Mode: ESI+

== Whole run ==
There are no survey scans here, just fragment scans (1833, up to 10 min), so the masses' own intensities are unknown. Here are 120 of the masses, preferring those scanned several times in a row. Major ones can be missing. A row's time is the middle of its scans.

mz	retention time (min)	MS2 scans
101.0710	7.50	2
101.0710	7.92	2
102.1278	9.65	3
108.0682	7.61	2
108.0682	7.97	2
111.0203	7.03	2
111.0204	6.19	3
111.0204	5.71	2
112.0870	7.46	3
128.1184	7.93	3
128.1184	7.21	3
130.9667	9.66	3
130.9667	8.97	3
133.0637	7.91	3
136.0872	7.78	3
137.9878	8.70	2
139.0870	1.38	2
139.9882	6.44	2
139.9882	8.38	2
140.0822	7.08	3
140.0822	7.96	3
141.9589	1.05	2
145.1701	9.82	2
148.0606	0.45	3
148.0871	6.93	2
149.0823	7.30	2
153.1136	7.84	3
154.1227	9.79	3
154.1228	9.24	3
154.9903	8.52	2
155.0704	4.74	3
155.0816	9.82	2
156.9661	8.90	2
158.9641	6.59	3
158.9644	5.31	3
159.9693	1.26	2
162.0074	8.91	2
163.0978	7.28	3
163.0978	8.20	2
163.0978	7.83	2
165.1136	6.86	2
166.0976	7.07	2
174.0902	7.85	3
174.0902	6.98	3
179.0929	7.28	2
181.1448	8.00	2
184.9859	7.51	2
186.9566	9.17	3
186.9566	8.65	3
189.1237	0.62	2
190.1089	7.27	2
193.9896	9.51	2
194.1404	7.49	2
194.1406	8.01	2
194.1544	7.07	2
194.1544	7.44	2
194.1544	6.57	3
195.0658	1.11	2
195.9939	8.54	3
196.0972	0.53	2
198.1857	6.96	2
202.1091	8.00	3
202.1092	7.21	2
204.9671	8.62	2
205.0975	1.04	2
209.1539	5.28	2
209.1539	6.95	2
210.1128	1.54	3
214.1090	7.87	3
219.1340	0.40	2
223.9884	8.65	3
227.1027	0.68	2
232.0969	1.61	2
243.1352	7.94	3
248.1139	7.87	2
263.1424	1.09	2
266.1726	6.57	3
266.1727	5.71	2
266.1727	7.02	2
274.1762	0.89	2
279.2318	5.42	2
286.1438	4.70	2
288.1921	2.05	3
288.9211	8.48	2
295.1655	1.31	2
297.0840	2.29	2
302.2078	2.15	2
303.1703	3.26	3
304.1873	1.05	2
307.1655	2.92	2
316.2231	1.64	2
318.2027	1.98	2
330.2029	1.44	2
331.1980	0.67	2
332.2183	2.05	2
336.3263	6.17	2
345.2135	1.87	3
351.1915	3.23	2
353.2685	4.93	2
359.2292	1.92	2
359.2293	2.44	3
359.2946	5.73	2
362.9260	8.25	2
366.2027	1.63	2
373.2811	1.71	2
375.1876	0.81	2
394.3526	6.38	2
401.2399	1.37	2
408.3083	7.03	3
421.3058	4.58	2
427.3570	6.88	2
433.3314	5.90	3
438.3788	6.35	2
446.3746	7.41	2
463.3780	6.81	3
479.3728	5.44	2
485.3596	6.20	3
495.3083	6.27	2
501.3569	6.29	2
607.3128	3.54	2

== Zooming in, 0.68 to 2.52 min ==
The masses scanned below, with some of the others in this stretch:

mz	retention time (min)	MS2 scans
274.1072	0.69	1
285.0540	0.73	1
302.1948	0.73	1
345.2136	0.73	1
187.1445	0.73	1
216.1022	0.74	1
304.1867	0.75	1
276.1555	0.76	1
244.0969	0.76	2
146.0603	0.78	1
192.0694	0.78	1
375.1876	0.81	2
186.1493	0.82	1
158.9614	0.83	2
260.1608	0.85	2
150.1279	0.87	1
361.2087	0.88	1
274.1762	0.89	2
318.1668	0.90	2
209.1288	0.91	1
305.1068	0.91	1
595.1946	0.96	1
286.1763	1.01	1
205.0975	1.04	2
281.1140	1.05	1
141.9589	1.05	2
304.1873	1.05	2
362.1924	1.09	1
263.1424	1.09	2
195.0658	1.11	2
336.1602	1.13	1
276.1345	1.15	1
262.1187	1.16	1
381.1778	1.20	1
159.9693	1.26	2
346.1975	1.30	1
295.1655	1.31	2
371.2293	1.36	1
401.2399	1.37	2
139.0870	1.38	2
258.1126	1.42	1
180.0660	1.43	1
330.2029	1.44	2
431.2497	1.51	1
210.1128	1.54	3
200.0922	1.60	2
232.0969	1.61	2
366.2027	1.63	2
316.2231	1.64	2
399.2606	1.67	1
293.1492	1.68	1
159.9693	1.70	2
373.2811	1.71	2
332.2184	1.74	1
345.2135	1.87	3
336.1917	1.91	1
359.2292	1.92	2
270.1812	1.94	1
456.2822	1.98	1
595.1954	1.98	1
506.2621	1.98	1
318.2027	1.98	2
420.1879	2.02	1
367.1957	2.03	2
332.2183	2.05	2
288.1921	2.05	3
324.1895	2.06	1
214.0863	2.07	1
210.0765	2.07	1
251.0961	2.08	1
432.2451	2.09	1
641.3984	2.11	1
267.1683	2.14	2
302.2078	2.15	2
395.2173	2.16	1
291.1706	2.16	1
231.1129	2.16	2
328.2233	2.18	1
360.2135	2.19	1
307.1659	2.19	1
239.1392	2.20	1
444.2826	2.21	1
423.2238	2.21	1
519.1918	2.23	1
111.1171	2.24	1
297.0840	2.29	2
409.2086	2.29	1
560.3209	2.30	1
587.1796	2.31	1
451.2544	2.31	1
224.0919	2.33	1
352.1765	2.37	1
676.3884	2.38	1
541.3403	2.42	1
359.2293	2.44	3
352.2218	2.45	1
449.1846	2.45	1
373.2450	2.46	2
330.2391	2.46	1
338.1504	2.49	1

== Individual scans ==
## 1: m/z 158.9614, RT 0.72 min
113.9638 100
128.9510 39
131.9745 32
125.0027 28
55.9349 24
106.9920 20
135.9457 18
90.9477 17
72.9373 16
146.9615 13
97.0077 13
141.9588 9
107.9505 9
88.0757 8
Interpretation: Reads as salt cluster ion. Confidence 0.80.

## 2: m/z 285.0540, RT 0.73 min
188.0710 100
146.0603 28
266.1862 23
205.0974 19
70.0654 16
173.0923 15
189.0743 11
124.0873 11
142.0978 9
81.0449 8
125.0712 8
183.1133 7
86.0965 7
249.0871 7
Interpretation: Likely 3-(1H-indol-3-yl)-2-(sulfoamino)propanoic acid, O=C(O)C(Cc1c[nH]c2ccccc12)NS(=O)(=O)O (C11H12N2O5S, [M+H]+). A better scan would help confirm this. Confidence 0.70.
Candidates for C11H12N2O5S [M+H]+, with the chance of each: 3-(1H-indol-3-yl)-2-(sulfoamino)propanoic acid, O=C(O)C(Cc1c[nH]c2ccccc12)NS(=O)(=O)O: 0.70; other: 0.30
Peaks: m/z 205.0974 C11H13N2O2+ (*NC(Cc1c[nH]c2ccccc12)C(=O)O); m/z 188.0710 C11H10NO2+ (*C(Cc1c[nH]c2ccccc12)C(=O)O); m/z 146.0603 C9H8NO+; m/z 125.0712 C6H9N2O+; m/z 81.0449 C4H5N2+; m/z 70.0654 C4H8N+

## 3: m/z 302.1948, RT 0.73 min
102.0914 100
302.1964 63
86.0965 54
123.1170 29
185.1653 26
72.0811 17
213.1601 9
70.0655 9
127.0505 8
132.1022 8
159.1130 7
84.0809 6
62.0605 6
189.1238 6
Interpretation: Tentative composition C15H28NO5+. Confidence 0.74.
Candidates for C15H27NO5 [M+H]+, with the chance of each: CC1(C)CC(OC(=O)CCC(=O)O)CC(C)(C)N1CCO: 0.18; CCON1C(C)(C)CC(OC(=O)CCC(=O)O)CC1(C)C: 0.05; other: 0.77
Peaks: m/z 302.1964 C15H28NO5+ (precursor); m/z 132.1022 C6H14NO2+; m/z 123.1170 C9H15+; m/z 102.0914 C5H12NO+; m/z 86.0965 C5H12N+; m/z 84.0809 C5H10N+; m/z 72.0811 C4H10N+; m/z 70.0655 C4H8N+; m/z 62.0605 C2H8NO+

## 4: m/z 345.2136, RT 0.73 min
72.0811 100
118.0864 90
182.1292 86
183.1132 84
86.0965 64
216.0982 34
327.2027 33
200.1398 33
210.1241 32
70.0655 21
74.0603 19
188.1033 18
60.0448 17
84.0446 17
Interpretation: [M+H]+ of C15H28N4O5; a weak lead is Gln-Val-Val, CC(C)C(NC(=O)C(NC(=O)C(N)CCC(N)=O)C(C)C)C(=O)O or something close to it. Confidence 0.51.
Candidates for C15H28N4O5 [M+H]+, with the chance of each: Gln-Val-Val, CC(C)C(NC(=O)C(NC(=O)C(N)CCC(N)=O)C(C)C)C(=O)O: 0.39; other: 0.61
Peaks: m/z 327.2027 C15H27N4O4+; m/z 216.0982 C8H14N3O4+; m/z 210.1241 C10H16N3O2+; m/z 200.1398 C9H18N3O2+; m/z 188.1033 C7H14N3O3+; m/z 183.1132 C9H15N2O2+; m/z 182.1292 C9H16N3O+; m/z 118.0864 C5H12NO2+; m/z 86.0965 C5H12N+; m/z 84.0446 C4H6NO+; m/z 74.0603 C3H8NO+; m/z 72.0811 C4H10N+; m/z 70.0655 C4H8N+; m/z 60.0448 C2H6NO+

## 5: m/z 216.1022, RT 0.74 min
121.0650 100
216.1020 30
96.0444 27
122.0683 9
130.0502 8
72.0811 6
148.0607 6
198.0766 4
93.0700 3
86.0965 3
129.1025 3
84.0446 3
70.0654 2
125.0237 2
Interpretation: Tentative composition C13H14NO2+. Confidence 0.62.
Peaks: m/z 216.1020 C13H14NO2+ (precursor); m/z 121.0650 C8H9O+; m/z 96.0444 C5H6NO+

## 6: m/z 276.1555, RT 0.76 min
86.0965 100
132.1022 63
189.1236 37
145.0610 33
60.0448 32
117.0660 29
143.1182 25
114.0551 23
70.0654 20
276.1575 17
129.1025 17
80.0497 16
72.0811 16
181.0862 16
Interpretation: Ion C11H22N3O5+, likely [M+H]+ of C11H21N3O5; structure open. Confidence 0.95.
Candidates for C11H21N3O5 [M+H]+, with the chance of each: Ser-Gly-Leu, CC(C)CC(NC(=O)CNC(=O)C(N)CO)C(=O)O: 0.45; Ser-Gly-Ile, CCC(C)C(NC(=O)CNC(=O)C(N)CO)C(=O)O: 0.05; other: 0.50
Peaks: m/z 276.1575 C11H22N3O5+ (precursor); m/z 189.1236 C8H17N2O3+; m/z 181.0862 C10H13O3+; m/z 145.0610 C5H9N2O3+; m/z 143.1182 C7H15N2O+; m/z 132.1022 C6H14NO2+; m/z 129.1025 C6H13N2O+; m/z 117.0660 C4H9N2O2+; m/z 114.0551 C5H8NO2+; m/z 86.0965 C5H12N+; m/z 80.0497 C5H6N+; m/z 72.0811 C4H10N+; m/z 70.0654 C4H8N+; m/z 60.0448 C2H6NO+

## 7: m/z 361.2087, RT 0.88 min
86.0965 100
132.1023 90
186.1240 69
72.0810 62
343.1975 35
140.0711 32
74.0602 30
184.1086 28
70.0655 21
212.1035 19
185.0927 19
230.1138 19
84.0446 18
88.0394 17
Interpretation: Ion C15H29N4O6+, likely [M+H]+ of C15H28N4O6; structure open. Confidence 0.96.
Peaks: m/z 343.1975 C15H27N4O5+; m/z 230.1138 C9H16N3O4+; m/z 212.1035 C9H14N3O3+; m/z 186.1240 C8H16N3O2+; m/z 185.0927 C8H13N2O3+; m/z 184.1086 C8H14N3O2+; m/z 140.0711 C7H10NO2+; m/z 132.1023 C6H14NO2+; m/z 88.0394 C3H6NO2+; m/z 86.0965 C5H12N+; m/z 84.0446 C4H6NO+; m/z 74.0602 C3H8NO+; m/z 72.0810 C4H10N+; m/z 70.0655 C4H8N+

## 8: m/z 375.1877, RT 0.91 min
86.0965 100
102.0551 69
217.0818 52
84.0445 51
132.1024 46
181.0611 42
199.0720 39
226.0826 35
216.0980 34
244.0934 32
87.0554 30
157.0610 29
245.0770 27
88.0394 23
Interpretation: Ion C15H27N4O7+, likely [M+H]+ of C15H26N4O7; structure open. Confidence 0.99.
Candidates for C15H26N4O7 [M+H]+, with the chance of each: Asn-Glu-Ile, CCC(C)C(NC(=O)C(CCC(=O)O)NC(=O)C(N)CC(N)=O)C(=O)O: 0.09; Asn-Glu-Leu, CC(C)CC(NC(=O)C(CCC(=O)O)NC(=O)C(N)CC(N)=O)C(=O)O: 0.06; other: 0.85
Peaks: m/z 245.0770 C9H13N2O6+; m/z 244.0934 C9H14N3O5+; m/z 226.0826 C9H12N3O4+; m/z 217.0818 C8H13N2O5+; m/z 216.0980 C8H14N3O4+; m/z 199.0720 C8H11N2O4+; m/z 181.0611 C8H9N2O3+; m/z 157.0610 C6H9N2O3+; m/z 132.1024 C6H14NO2+; m/z 102.0551 C4H8NO2+; m/z 88.0394 C3H6NO2+; m/z 87.0554 C3H7N2O+; m/z 86.0965 C5H12N+; m/z 84.0445 C4H6NO+

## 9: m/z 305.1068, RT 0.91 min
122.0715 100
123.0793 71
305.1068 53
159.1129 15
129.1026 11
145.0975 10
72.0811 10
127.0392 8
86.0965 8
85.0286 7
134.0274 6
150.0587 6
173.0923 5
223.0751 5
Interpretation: Ion formula C14H17N4O2S+; adduct and structure open. Confidence 0.96.
Candidates for C14H17N4O2S [M]+, with the chance of each: Cc1ncc(C[n+]2csc(CCOC=C=O)c2C)c(N)n1 (in silico): 0.09; CC(=O)Nc1nc(C)ncc1C[n+]1csc(CC=O)c1C (in silico): 0.09; other: 0.82
Peaks: m/z 305.1068 C14H17N4O2S+ (precursor); m/z 150.0587 C5H12NO2S+; m/z 145.0975 C6H13N2O2+; m/z 134.0274 C4H8NO2S+; m/z 129.1026 C6H13N2O+; m/z 123.0793 C6H9N3+•; m/z 122.0715 C6H8N3+; m/z 86.0965 C5H12N+; m/z 85.0286 C4H5O2+; m/z 72.0811 C4H10N+

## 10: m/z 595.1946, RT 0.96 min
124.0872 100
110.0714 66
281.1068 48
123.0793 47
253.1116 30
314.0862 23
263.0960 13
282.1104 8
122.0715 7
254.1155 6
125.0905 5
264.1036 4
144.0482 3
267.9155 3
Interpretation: Low-mass fragments fit 124.0872 C6H10N3+, 122.0715 C6H8N3+, 110.0714 C5H8N3+. Commonly read as 110.0714 (histidine immonium), though other structures fit. Formula: undetermined. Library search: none.

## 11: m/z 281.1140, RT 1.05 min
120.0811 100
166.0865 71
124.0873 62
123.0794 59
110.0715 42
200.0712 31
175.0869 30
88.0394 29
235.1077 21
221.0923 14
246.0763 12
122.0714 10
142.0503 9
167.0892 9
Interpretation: Ion C13H17N2O5+, likely [M+H]+ of C13H16N2O5; structure open. Confidence 0.90.
Candidates for C13H16N2O5 [M+H]+, with the chance of each: beta-aspartyl-phenylalanine, NC(CC(=O)NC(Cc1ccccc1)C(=O)O)C(=O)O: 0.10; Asp-Phe, NC(CC(=O)O)C(=O)NC(Cc1ccccc1)C(=O)O: 0.04; other: 0.86
Peaks: m/z 246.0763 C13H12NO4+; m/z 235.1077 C12H15N2O3+; m/z 221.0923 C11H13N2O3+; m/z 200.0712 C12H10NO2+; m/z 175.0869 C10H11N2O+; m/z 166.0865 C9H12NO2+; m/z 142.0503 C6H8NO3+; m/z 120.0811 C8H10N+; m/z 88.0394 C3H6NO2+

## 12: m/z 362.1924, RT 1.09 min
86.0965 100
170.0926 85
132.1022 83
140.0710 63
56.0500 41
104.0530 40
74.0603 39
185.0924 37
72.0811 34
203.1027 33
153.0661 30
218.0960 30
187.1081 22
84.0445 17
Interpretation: Ion C15H28N3O7+, likely [M+H]+ of C15H27N3O7; structure open. Confidence 1.00.
Candidates for C15H27N3O7 [M+H]+, with the chance of each: Thr-Glu-Ile, CCC(C)C(NC(=O)C(CCC(=O)O)NC(=O)C(N)C(C)O)C(=O)O: 0.06; Glu-Thr-Leu, CC(C)CC(NC(=O)C(NC(=O)C(N)CCC(=O)O)C(C)O)C(=O)O: 0.04; Glu-Thr-Ile, CCC(C)C(NC(=O)C(NC(=O)C(N)CCC(=O)O)C(C)O)C(=O)O: 0.04; other: 0.86
Peaks: m/z 203.1027 C8H15N2O4+; m/z 187.1081 C8H15N2O3+; m/z 185.0924 C8H13N2O3+; m/z 170.0926 C7H12N3O2+; m/z 153.0661 C7H9N2O2+; m/z 140.0710 C7H10NO2+; m/z 132.1022 C6H14NO2+; m/z 86.0965 C5H12N+; m/z 84.0445 C4H6NO+; m/z 74.0603 C3H8NO+; m/z 72.0811 C4H10N+; m/z 56.0500 C3H6N+

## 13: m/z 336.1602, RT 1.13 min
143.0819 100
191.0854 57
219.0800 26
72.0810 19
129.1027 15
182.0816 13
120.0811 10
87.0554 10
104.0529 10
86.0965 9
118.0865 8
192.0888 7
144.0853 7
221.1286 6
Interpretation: Ion C13H26N3O5S+, likely [M+H]+ of C13H25N3O5S; structure open. Confidence 0.94.
Candidates for C13H25N3O5S [M+H]+, with the chance of each: Ser-Met-Val, CSCCC(NC(=O)C(N)CO)C(=O)NC(C(=O)O)C(C)C: 0.42; other: 0.58
Peaks: m/z 221.1286 C12H17N2O2+; m/z 219.0800 C8H15N2O3S+; m/z 191.0854 C7H15N2O2S+; m/z 182.0816 C9H12NO3+; m/z 143.0819 C6H11N2O2+; m/z 129.1027 C6H13N2O+; m/z 120.0811 C8H10N+; m/z 118.0865 C5H12NO2+; m/z 104.0529 C4H10NS+; m/z 87.0554 C3H7N2O+; m/z 86.0965 C5H12N+; m/z 72.0810 C4H10N+

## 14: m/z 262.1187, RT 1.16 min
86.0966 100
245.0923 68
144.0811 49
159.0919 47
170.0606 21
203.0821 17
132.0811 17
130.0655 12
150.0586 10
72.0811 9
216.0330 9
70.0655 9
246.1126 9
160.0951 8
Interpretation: [M+H]+ of C13H15N3O3; probably Trp-gly, NC(Cc1c[nH]c2ccccc12)C(=O)NCC(=O)O or a near isomer. Confidence 0.77.
Peaks: m/z 245.0923 C13H13N2O3+; m/z 203.0821 C11H11N2O2+; m/z 170.0606 C11H8NO+; m/z 159.0919 C10H11N2+; m/z 144.0811 C10H10N+; m/z 132.0811 C9H10N+; m/z 130.0655 C9H8N+; m/z 86.0966 C5H12N+; m/z 72.0811 C4H10N+; m/z 70.0655 C4H8N+

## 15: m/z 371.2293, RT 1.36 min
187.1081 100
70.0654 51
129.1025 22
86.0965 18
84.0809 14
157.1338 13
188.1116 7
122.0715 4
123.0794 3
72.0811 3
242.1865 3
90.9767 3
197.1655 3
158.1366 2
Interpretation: Ion C17H31N4O5+, likely [M+H]+ of C17H30N4O5; structure open. Confidence 0.99.
Peaks: m/z 187.1081 C8H15N2O3+; m/z 157.1338 C8H17N2O+; m/z 129.1025 C6H13N2O+; m/z 122.0715 C6H8N3+; m/z 86.0965 C5H12N+; m/z 84.0809 C5H10N+; m/z 70.0654 C4H8N+

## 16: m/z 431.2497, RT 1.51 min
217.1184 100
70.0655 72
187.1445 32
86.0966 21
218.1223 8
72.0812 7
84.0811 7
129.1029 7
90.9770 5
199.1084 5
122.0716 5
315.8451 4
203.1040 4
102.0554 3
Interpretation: Ion C19H35N4O7+, likely [M+H]+ of C19H34N4O7; structure open. Confidence 0.98. Likely class: Polypeptides.
Candidates for C19H34N4O7 [M+H]+, with the chance of each: CCC(C)C(N)C(=O)NC(C(=O)N1CCCC1C(=O)NC(C(=O)O)C(C)O)C(C)O (in silico): 0.20; other: 0.80
Peaks: m/z 217.1184 C9H17N2O4+; m/z 199.1084 C9H15N2O3+; m/z 187.1445 C9H19N2O2+; m/z 129.1029 C6H13N2O+; m/z 122.0716 C6H8N3+; m/z 86.0966 C5H12N+; m/z 84.0811 C5H10N+; m/z 72.0812 C4H10N+; m/z 70.0655 C4H8N+

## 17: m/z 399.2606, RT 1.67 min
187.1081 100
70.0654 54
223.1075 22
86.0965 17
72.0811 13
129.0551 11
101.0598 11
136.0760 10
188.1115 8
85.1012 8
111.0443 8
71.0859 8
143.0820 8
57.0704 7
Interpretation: Ion C19H35N4O5+, likely [M+H]+ of C19H34N4O5; structure open. Confidence 0.93. Likely class: Polypeptides.
Candidates for C19H34N4O5 [M+H]+, with the chance of each: CC(C)CC(N)C(=O)NC(C(=O)N1CCCC1C(=O)NC(C)C(=O)O)C(C)C (in silico): 0.06; CCC(C)C(N)C(=O)NC(C(=O)N1CCCC1C(=O)NC(C)C(=O)O)C(C)C (in silico): 0.04; CCC(C)C(NC(=O)C(N)C(C)C)C(=O)N1CCCC1C(=O)NC(C)C(=O)O (in silico): 0.04; other: 0.86
Peaks: m/z 223.1075 C11H15N2O3+; m/z 187.1081 C8H15N2O3+; m/z 143.0820 C6H11N2O2+; m/z 136.0760 C8H10NO+; m/z 129.0551 C6H9O3+; m/z 111.0443 C6H7O2+; m/z 101.0598 C5H9O2+; m/z 86.0965 C5H12N+; m/z 85.1012 C6H13+; m/z 72.0811 C4H10N+; m/z 71.0859 C5H11+; m/z 70.0654 C4H8N+; m/z 57.0704 C4H9+

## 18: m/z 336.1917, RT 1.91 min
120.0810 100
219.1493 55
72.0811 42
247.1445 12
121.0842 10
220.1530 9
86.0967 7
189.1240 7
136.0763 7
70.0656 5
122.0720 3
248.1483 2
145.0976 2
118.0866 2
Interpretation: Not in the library, but it fragments like Phenylalanylvaline (CC(C)C(NC(=O)C(N)Cc1ccccc1)C(=O)O) offset by +71.0371 = +C3H5NO. (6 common, 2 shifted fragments) Ion C17H26N3O4+, neutral C17H25N3O4. Treat the relationship as a lead only.
Peaks: m/z 219.1493 C13H19N2O+; m/z 189.1240 C8H17N2O3+; m/z 145.0976 C6H13N2O2+; m/z 120.0810 C8H10N+; m/z 118.0866 C5H12NO2+; m/z 86.0967 C5H12N+; m/z 72.0811 C4H10N+; m/z 70.0656 C4H8N+

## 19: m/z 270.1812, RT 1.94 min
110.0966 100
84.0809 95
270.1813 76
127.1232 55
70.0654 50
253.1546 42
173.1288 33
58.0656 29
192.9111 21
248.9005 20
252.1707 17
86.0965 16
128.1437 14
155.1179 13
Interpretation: Ion C13H24N3O3+, likely [M+H]+ of C13H23N3O3; structure open. Confidence 0.95.
Peaks: m/z 270.1813 C13H24N3O3+ (precursor); m/z 253.1546 C13H21N2O3+; m/z 252.1707 C13H22N3O2+; m/z 173.1288 C8H17N2O2+; m/z 155.1179 C8H15N2O+; m/z 128.1437 C8H18N+; m/z 127.1232 C7H15N2+; m/z 110.0966 C7H12N+; m/z 86.0965 C5H12N+; m/z 84.0809 C5H10N+; m/z 70.0654 C4H8N+; m/z 58.0656 C3H8N+

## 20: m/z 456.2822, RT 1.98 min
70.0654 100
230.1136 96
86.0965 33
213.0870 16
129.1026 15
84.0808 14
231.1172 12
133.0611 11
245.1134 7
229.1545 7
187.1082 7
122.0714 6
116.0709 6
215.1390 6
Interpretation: Ion C21H38N5O6+, likely [M+H]+ of C21H37N5O6; structure open. Confidence 0.98. Likely class: Polypeptides.
Peaks: m/z 245.1134 C10H17N2O5+; m/z 230.1136 C9H16N3O4+; m/z 229.1545 C11H21N2O3+; m/z 215.1390 C10H19N2O3+; m/z 213.0870 C9H13N2O4+; m/z 187.1082 C8H15N2O3+; m/z 133.0611 C4H9N2O3+; m/z 129.1026 C6H13N2O+; m/z 122.0714 C6H8N3+; m/z 116.0709 C5H10NO2+; m/z 86.0965 C5H12N+; m/z 84.0808 C5H10N+; m/z 70.0654 C4H8N+

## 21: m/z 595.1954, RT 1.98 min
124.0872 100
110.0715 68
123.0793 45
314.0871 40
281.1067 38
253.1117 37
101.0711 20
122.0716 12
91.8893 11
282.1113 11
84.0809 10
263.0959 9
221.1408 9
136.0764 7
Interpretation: Low-mass fragments fit 136.0764 C8H10NO+, 124.0872 C6H10N3+, 122.0716 C6H8N3+, 110.0715 C5H8N3+, 101.0711 C4H9N2O+, 84.0809 C5H10N+. Commonly read as 110.0715 (histidine immonium), though other structures fit. Formula: undetermined. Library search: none.

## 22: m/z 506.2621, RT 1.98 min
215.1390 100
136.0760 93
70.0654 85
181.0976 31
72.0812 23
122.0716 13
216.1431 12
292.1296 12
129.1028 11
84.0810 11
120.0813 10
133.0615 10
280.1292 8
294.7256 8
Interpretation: Ion C24H36N5O7+, likely [M+H]+ of C24H35N5O7; structure open. Confidence 0.95.
Candidates for C24H35N5O7 [M+H]+, with the chance of each: CC(C)C(NC(=O)C1CCCN1C(=O)C(CCC(N)=O)NC(=O)C(N)Cc1ccc(O)cc1)C(=O)O (in silico): 0.20; CC(C)C(NC(=O)C(CCC(N)=O)NC(=O)C(N)Cc1ccc(O)cc1)C(=O)N1CCCC1C(=O)O: 0.04; other: 0.76
Peaks: m/z 292.1296 C14H18N3O4+; m/z 280.1292 C13H18N3O4+; m/z 215.1390 C10H19N2O3+; m/z 181.0976 C9H13N2O2+; m/z 136.0760 C8H10NO+; m/z 133.0615 C4H9N2O3+; m/z 129.1028 C6H13N2O+; m/z 122.0716 C6H8N3+; m/z 120.0813 C8H10N+; m/z 84.0810 C5H10N+; m/z 72.0812 C4H10N+; m/z 70.0654 C4H8N+

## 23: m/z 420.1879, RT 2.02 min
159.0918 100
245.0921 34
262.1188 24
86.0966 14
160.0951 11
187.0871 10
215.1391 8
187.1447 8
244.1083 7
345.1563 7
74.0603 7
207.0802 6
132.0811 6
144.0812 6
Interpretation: Ion C19H26N5O6+, likely [M+H]+ of C19H25N5O6; structure open. Confidence 0.97.
Candidates for C19H25N5O6 [M+H]+, with the chance of each: CC(O)C(N)C(=O)NCC(=O)NC(Cc1c[nH]c2ccccc12)C(=O)NCC(=O)O (in silico): 0.08; CC(O)C(NC(=O)CN)C(=O)NC(Cc1c[nH]c2ccccc12)C(=O)NCC(=O)O (in silico): 0.03; other: 0.89
Peaks: m/z 345.1563 C17H21N4O4+; m/z 262.1188 C13H16N3O3+; m/z 245.0921 C13H13N2O3+; m/z 244.1083 C13H14N3O2+; m/z 215.1391 C10H19N2O3+; m/z 207.0802 C15H11O+; m/z 187.1447 C9H19N2O2+; m/z 187.0871 C11H11N2O+; m/z 159.0918 C10H11N2+; m/z 144.0812 C10H10N+; m/z 132.0811 C9H10N+; m/z 86.0966 C5H12N+; m/z 74.0603 C3H8NO+

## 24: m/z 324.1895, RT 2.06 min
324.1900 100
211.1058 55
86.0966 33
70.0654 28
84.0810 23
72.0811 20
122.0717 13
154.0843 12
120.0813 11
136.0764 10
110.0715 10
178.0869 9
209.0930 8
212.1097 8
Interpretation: Ion C14H27N3NaO4+, likely [M+Na]+ of C14H27N3O4; structure open. Confidence 0.90.
Peaks: m/z 324.1900 C14H27N3NaO4+ (precursor); m/z 211.1058 C8H16N2NaO3+; m/z 178.0869 C10H12NO2+; m/z 154.0843 C6H13NNaO2+; m/z 136.0764 C8H10NO+; m/z 122.0717 C6H8N3+; m/z 120.0813 C8H10N+; m/z 110.0715 C5H8N3+; m/z 86.0966 C5H12N+; m/z 84.0810 C5H10N+; m/z 72.0811 C4H10N+; m/z 70.0654 C4H8N+

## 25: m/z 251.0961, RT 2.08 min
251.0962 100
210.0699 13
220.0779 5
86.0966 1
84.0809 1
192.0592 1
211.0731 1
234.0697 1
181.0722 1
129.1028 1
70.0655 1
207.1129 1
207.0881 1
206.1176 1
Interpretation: Ion formula C11H15N4OS+; adduct and structure open. Confidence 0.99.
Peaks: m/z 251.0962 C11H15N4OS+ (precursor); m/z 234.0697 C11H12N3OS+; m/z 220.0779 C10H12N4S+•; m/z 210.0699 C9H12N3OS+; m/z 192.0592 C9H10N3S+; m/z 86.0966 C5H12N+; m/z 84.0809 C5H10N+; m/z 70.0655 C4H8N+

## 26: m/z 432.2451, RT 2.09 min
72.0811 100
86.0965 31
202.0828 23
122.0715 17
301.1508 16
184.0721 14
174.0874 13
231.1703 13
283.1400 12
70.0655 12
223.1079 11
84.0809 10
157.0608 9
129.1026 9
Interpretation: Ion C18H34N5O7+, likely [M+H]+ of C18H33N5O7; structure open. Confidence 0.75.
Peaks: m/z 301.1508 C12H21N4O5+; m/z 283.1400 C12H19N4O4+; m/z 231.1703 C11H23N2O3+; m/z 223.1079 C11H15N2O3+; m/z 202.0828 C7H12N3O4+; m/z 174.0874 C6H12N3O3+; m/z 157.0608 C6H9N2O3+; m/z 129.1026 C6H13N2O+; m/z 122.0715 C6H8N3+; m/z 86.0965 C5H12N+; m/z 84.0809 C5H10N+; m/z 72.0811 C4H10N+; m/z 70.0655 C4H8N+

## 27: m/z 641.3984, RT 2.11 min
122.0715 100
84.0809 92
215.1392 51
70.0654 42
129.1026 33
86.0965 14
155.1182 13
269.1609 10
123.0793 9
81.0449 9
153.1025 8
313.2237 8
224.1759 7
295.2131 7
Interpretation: Ion C29H53N8O8+, likely [M+H]+ of C29H52N8O8; structure open. Confidence 0.95.
Peaks: m/z 313.2237 C15H29N4O3+; m/z 295.2131 C15H27N4O2+; m/z 269.1609 C12H21N4O3+; m/z 224.1759 C12H22N3O+; m/z 215.1392 C10H19N2O3+; m/z 155.1182 C8H15N2O+; m/z 153.1025 C8H13N2O+; m/z 129.1026 C6H13N2O+; m/z 122.0715 C6H8N3+; m/z 86.0965 C5H12N+; m/z 84.0809 C5H10N+; m/z 81.0449 C4H5N2+; m/z 70.0654 C4H8N+

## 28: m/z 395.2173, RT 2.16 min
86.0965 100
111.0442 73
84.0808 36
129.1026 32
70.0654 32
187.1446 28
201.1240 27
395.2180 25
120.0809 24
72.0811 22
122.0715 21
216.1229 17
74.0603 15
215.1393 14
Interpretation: Ion C20H31N2O6+, likely [M+H]+ of C20H30N2O6; structure open. Confidence 0.89.
Peaks: m/z 395.2180 C20H31N2O6+ (precursor); m/z 216.1229 C10H18NO4+; m/z 215.1393 C10H19N2O3+; m/z 201.1240 C9H17N2O3+; m/z 187.1446 C9H19N2O2+; m/z 129.1026 C6H13N2O+; m/z 120.0809 C8H10N+; m/z 111.0442 C6H7O2+; m/z 86.0965 C5H12N+; m/z 84.0808 C5H10N+; m/z 74.0603 C3H8NO+; m/z 72.0811 C4H10N+; m/z 70.0654 C4H8N+

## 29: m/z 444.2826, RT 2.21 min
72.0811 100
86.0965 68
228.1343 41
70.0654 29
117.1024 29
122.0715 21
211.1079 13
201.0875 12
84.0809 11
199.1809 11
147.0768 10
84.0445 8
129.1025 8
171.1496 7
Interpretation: Tentative composition C20H38N5O6+. This ion alone may not settle the call. Confidence 0.53.
Peaks: m/z 228.1343 C10H18N3O3+; m/z 211.1079 C10H15N2O3+; m/z 201.0875 C8H13N2O4+; m/z 199.1809 C11H23N2O+; m/z 171.1496 C9H19N2O+; m/z 147.0768 C5H11N2O3+; m/z 129.1025 C6H13N2O+; m/z 122.0715 C6H8N3+; m/z 117.1024 C5H13N2O+; m/z 86.0965 C5H12N+; m/z 84.0809 C5H10N+; m/z 84.0445 C4H6NO+; m/z 72.0811 C4H10N+; m/z 70.0654 C4H8N+

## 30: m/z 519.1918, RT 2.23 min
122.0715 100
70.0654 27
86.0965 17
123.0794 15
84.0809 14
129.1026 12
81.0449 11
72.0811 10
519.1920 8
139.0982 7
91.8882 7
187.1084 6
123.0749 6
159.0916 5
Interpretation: Low-mass fragments fit 159.0916 C10H11N2+, 139.0982 C6H11N4+, 129.1026 C6H13N2O+, 122.0715 C6H8N3+, 86.0965 C5H12N+, 84.0809 C5H10N+, 81.0449 C4H5N2+, 72.0811 C4H10N+, 70.0654 C4H8N+. Commonly read as 86.0965 (leucine or isoleucine immonium), 70.0654 (proline immonium), though other structures fit. Formula: undetermined. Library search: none.

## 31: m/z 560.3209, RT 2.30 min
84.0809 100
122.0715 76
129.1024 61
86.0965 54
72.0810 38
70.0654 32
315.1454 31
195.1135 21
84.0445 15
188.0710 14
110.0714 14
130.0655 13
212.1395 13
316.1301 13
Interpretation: Low-mass fragments fit 130.0655 C9H8N+, 129.1024 C6H13N2O+, 122.0715 C6H8N3+, 110.0714 C5H8N3+, 86.0965 C5H12N+, 84.0809 C5H10N+, 84.0445 C4H6NO+, 72.0810 C4H10N+, 70.0654 C4H8N+. Commonly read as 86.0965 (leucine or isoleucine immonium), 84.0809 (lysine or pipecolate immonium), 84.0445 (glutamate or glutamine fragment), though other structures fit. Formula: undetermined. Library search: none.

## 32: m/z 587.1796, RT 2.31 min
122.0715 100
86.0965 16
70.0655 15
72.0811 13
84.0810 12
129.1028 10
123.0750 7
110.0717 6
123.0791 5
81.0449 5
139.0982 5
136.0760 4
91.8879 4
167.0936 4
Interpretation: Low-mass fragments fit 129.1028 C6H13N2O+, 122.0715 C6H8N3+, 110.0717 C5H8N3+, 86.0965 C5H12N+, 84.0810 C5H10N+, 81.0449 C4H5N2+, 72.0811 C4H10N+, 70.0655 C4H8N+. Commonly read as 86.0965 (leucine or isoleucine immonium), though other structures fit. Formula: undetermined. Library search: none.

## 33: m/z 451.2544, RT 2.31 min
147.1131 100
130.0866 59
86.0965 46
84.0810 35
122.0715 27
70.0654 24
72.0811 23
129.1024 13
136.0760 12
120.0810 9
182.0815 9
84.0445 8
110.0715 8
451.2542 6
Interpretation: Tentative composition C22H35N4O6+. Confidence 0.57.
Peaks: m/z 451.2542 C22H35N4O6+ (precursor); m/z 182.0815 C9H12NO3+; m/z 147.1131 C6H15N2O2+; m/z 136.0760 C8H10NO+; m/z 130.0866 C6H12NO2+; m/z 129.1024 C6H13N2O+; m/z 122.0715 C6H8N3+; m/z 120.0810 C8H10N+; m/z 110.0715 C5H8N3+; m/z 86.0965 C5H12N+; m/z 84.0810 C5H10N+; m/z 84.0445 C4H6NO+; m/z 72.0811 C4H10N+; m/z 70.0654 C4H8N+

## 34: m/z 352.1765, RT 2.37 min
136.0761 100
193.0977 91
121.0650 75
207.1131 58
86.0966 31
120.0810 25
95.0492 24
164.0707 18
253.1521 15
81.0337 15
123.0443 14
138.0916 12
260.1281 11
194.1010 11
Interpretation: Ion C18H26NO6+, likely [M+H]+ of C18H25NO6; structure open. A better scan would help confirm this. Confidence 0.76.
Candidates for C18H25NO6 [M+H]+, with the chance of each: CC(O)C(O)C(O)C(O)C=CC=CC(=O)NCCc1ccc(O)cc1 (in silico): 0.17; other: 0.83
Peaks: m/z 260.1281 C15H18NO3+; m/z 164.0707 C9H10NO2+; m/z 138.0916 C8H12NO+; m/z 136.0761 C8H10NO+; m/z 123.0443 C7H7O2+; m/z 121.0650 C8H9O+; m/z 120.0810 C8H10N+; m/z 95.0492 C6H7O+; m/z 86.0966 C5H12N+; m/z 81.0337 C5H5O+

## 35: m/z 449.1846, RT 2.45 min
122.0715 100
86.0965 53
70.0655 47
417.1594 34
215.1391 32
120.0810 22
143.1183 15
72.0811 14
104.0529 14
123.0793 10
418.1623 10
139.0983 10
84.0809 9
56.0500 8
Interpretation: Neutral losses: CH4O to 417.1594. Low-mass fragments fit 143.1183 C7H15N2O+, 139.0983 C6H11N4+, 122.0715 C6H8N3+, 120.0810 C8H10N+, 86.0965 C5H12N+, 84.0809 C5H10N+, 72.0811 C4H10N+, 70.0655 C4H8N+, 56.0500 C3H6N+. Commonly read as 120.0810 (phenylalanine immonium), 86.0965 (leucine or isoleucine immonium), 70.0655 (proline immonium), though other structures fit. Formula: undetermined. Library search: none.

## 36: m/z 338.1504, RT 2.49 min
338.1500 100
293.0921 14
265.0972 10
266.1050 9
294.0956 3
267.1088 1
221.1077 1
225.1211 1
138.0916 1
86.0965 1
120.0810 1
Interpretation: Likely Zolpidem carboxylic acid, Cc1ccc2nc(-c3ccc(C(=O)O)cc3)c(CC(=O)N(C)C)n2c1 (C19H19N3O3, [M+H]+). Confidence 0.86.
Candidates for C19H19N3O3 [M+H]+, with the chance of each: Zolpidem carboxylic acid, Cc1ccc2nc(-c3ccc(C(=O)O)cc3)c(CC(=O)N(C)C)n2c1: 0.86; Cc1ccc(-c2nc3ccc(C(=O)O)cn3c2CC(=O)N(C)C)cc1: 0.09; other: 0.05
Peaks: m/z 338.1500 C19H20N3O3+ (precursor); m/z 293.0921 C17H13N2O3+; m/z 266.1050 C16H14N2O2+•; m/z 265.0972 C16H13N2O2+ (*Cc1c(-c2ccc(C(=O)O)cc2)nc2ccc(C)cn12); m/z 221.1077 C15H13N2+; m/z 138.0916 C8H12NO+; m/z 86.0965 C5H12N+

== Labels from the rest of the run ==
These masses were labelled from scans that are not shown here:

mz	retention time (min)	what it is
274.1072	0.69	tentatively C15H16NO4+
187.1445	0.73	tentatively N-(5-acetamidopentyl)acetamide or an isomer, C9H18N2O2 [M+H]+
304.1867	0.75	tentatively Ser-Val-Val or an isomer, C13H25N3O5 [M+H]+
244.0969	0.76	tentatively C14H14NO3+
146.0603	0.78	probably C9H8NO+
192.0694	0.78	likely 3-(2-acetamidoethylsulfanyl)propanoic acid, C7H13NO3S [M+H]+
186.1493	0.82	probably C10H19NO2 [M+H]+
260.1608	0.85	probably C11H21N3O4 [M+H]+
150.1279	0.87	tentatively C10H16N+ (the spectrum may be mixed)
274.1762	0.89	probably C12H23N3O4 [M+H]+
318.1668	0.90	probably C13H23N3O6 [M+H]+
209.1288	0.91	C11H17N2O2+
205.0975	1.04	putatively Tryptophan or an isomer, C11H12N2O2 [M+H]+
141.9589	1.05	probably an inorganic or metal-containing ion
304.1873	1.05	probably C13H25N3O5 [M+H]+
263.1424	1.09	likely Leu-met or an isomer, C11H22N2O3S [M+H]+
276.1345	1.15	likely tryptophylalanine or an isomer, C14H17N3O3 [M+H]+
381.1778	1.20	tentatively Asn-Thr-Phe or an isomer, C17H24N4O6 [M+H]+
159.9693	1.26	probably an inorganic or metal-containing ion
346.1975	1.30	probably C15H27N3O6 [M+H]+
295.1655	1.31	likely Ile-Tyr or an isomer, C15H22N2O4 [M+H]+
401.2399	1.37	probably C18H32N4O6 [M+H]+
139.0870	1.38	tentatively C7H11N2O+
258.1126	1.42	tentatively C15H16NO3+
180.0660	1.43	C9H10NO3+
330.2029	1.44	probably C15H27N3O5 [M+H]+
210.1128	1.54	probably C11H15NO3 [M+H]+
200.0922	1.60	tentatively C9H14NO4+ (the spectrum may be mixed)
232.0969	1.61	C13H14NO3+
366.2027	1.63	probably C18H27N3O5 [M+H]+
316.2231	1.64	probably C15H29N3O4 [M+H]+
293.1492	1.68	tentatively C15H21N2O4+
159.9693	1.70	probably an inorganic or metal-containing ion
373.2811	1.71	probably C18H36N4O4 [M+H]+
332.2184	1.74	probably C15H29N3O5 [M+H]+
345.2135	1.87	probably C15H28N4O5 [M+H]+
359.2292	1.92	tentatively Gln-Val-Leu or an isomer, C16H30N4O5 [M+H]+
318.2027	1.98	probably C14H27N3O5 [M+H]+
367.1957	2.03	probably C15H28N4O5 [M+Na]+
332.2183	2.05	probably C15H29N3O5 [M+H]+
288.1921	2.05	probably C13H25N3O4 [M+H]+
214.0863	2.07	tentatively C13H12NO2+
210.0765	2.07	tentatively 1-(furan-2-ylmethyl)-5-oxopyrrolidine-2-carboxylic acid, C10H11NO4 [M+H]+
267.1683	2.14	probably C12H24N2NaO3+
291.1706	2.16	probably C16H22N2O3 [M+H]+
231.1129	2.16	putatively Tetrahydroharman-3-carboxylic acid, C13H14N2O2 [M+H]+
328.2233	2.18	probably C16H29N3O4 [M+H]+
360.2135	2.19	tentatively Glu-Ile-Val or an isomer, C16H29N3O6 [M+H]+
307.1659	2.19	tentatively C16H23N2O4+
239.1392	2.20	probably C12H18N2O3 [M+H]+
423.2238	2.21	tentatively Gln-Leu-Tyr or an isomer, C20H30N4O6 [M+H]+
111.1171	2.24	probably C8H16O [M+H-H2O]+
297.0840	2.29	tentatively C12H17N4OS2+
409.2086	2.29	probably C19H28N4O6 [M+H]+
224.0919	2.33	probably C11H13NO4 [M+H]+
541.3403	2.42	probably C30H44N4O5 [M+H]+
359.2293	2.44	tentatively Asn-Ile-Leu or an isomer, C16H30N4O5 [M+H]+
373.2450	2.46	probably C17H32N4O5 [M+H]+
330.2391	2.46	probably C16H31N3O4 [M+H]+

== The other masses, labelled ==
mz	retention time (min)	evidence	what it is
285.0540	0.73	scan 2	likely 3-(1H-indol-3-yl)-2-(sulfoamino)propanoic acid, C11H12N2O5S [M+H]+
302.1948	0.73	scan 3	tentatively C15H28NO5+
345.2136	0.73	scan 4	tentatively Gln-Val-Val or an isomer, C15H28N4O5 [M+H]+
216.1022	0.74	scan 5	tentatively C13H14NO2+
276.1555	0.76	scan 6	probably C11H21N3O5 [M+H]+
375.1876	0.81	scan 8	probably C15H26N4O7 [M+H]+
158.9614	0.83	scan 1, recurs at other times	probably a salt cluster ion (perhaps background, or a peak's tail)
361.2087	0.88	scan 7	probably C15H28N4O6 [M+H]+
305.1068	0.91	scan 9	C14H17N4O2S+
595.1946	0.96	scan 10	no label
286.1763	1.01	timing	probably [M+H-H2O]+ of the molecule that gives 304.1873 (C13H25N3O5)
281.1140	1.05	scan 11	probably C13H16N2O5 [M+H]+
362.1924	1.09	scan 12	probably C15H27N3O7 [M+H]+
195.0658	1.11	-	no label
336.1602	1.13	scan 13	probably C13H25N3O5S [M+H]+
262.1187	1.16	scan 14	likely Trp-gly or an isomer, C13H15N3O3 [M+H]+
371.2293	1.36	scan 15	probably C17H30N4O5 [M+H]+
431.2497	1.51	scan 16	probably C19H34N4O7 [M+H]+
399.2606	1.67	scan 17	probably C19H34N4O5 [M+H]+
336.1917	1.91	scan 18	C17H26N3O4+
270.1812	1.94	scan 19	probably C13H23N3O3 [M+H]+
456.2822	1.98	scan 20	probably C21H37N5O6 [M+H]+
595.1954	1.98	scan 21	no label
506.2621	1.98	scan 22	probably C24H35N5O7 [M+H]+
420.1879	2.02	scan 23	probably C19H25N5O6 [M+H]+
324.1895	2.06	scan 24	probably C14H27N3O4 [M+Na]+
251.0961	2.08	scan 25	C11H15N4OS+
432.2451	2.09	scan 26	probably C18H33N5O7 [M+H]+
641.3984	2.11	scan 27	probably C29H52N8O8 [M+H]+
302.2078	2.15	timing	probably [M+H]+ of the molecule that gives 324.1895 (C14H27N3O4)
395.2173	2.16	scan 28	probably C20H30N2O6 [M+H]+
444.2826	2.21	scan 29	tentatively C20H38N5O6+
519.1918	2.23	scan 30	no label
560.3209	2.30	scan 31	no label
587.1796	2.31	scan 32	no label
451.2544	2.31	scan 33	tentatively C22H35N4O6+
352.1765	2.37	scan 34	probably C18H25NO6 [M+H]+
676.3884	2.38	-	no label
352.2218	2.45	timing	probably [M+Na]+ of the molecule that gives 330.2391 (C16H31N3O4)
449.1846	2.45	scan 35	no label
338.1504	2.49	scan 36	likely Zolpidem carboxylic acid, C19H19N3O3 [M+H]+

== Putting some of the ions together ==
- At 1.05 min, 2 masses probably come from one molecule, C13H25N3O5: 304.1873 [M+H]+ and 286.1763 [M+H-H2O]+.
- At 2.06 min, 2 masses probably come from one molecule, C14H27N3O4: 324.1895 [M+Na]+ and 302.2078 [M+H]+.
- At 2.46 min, 2 masses probably come from one molecule, C16H31N3O4: 330.2391 [M+H]+ and 352.2218 [M+Na]+.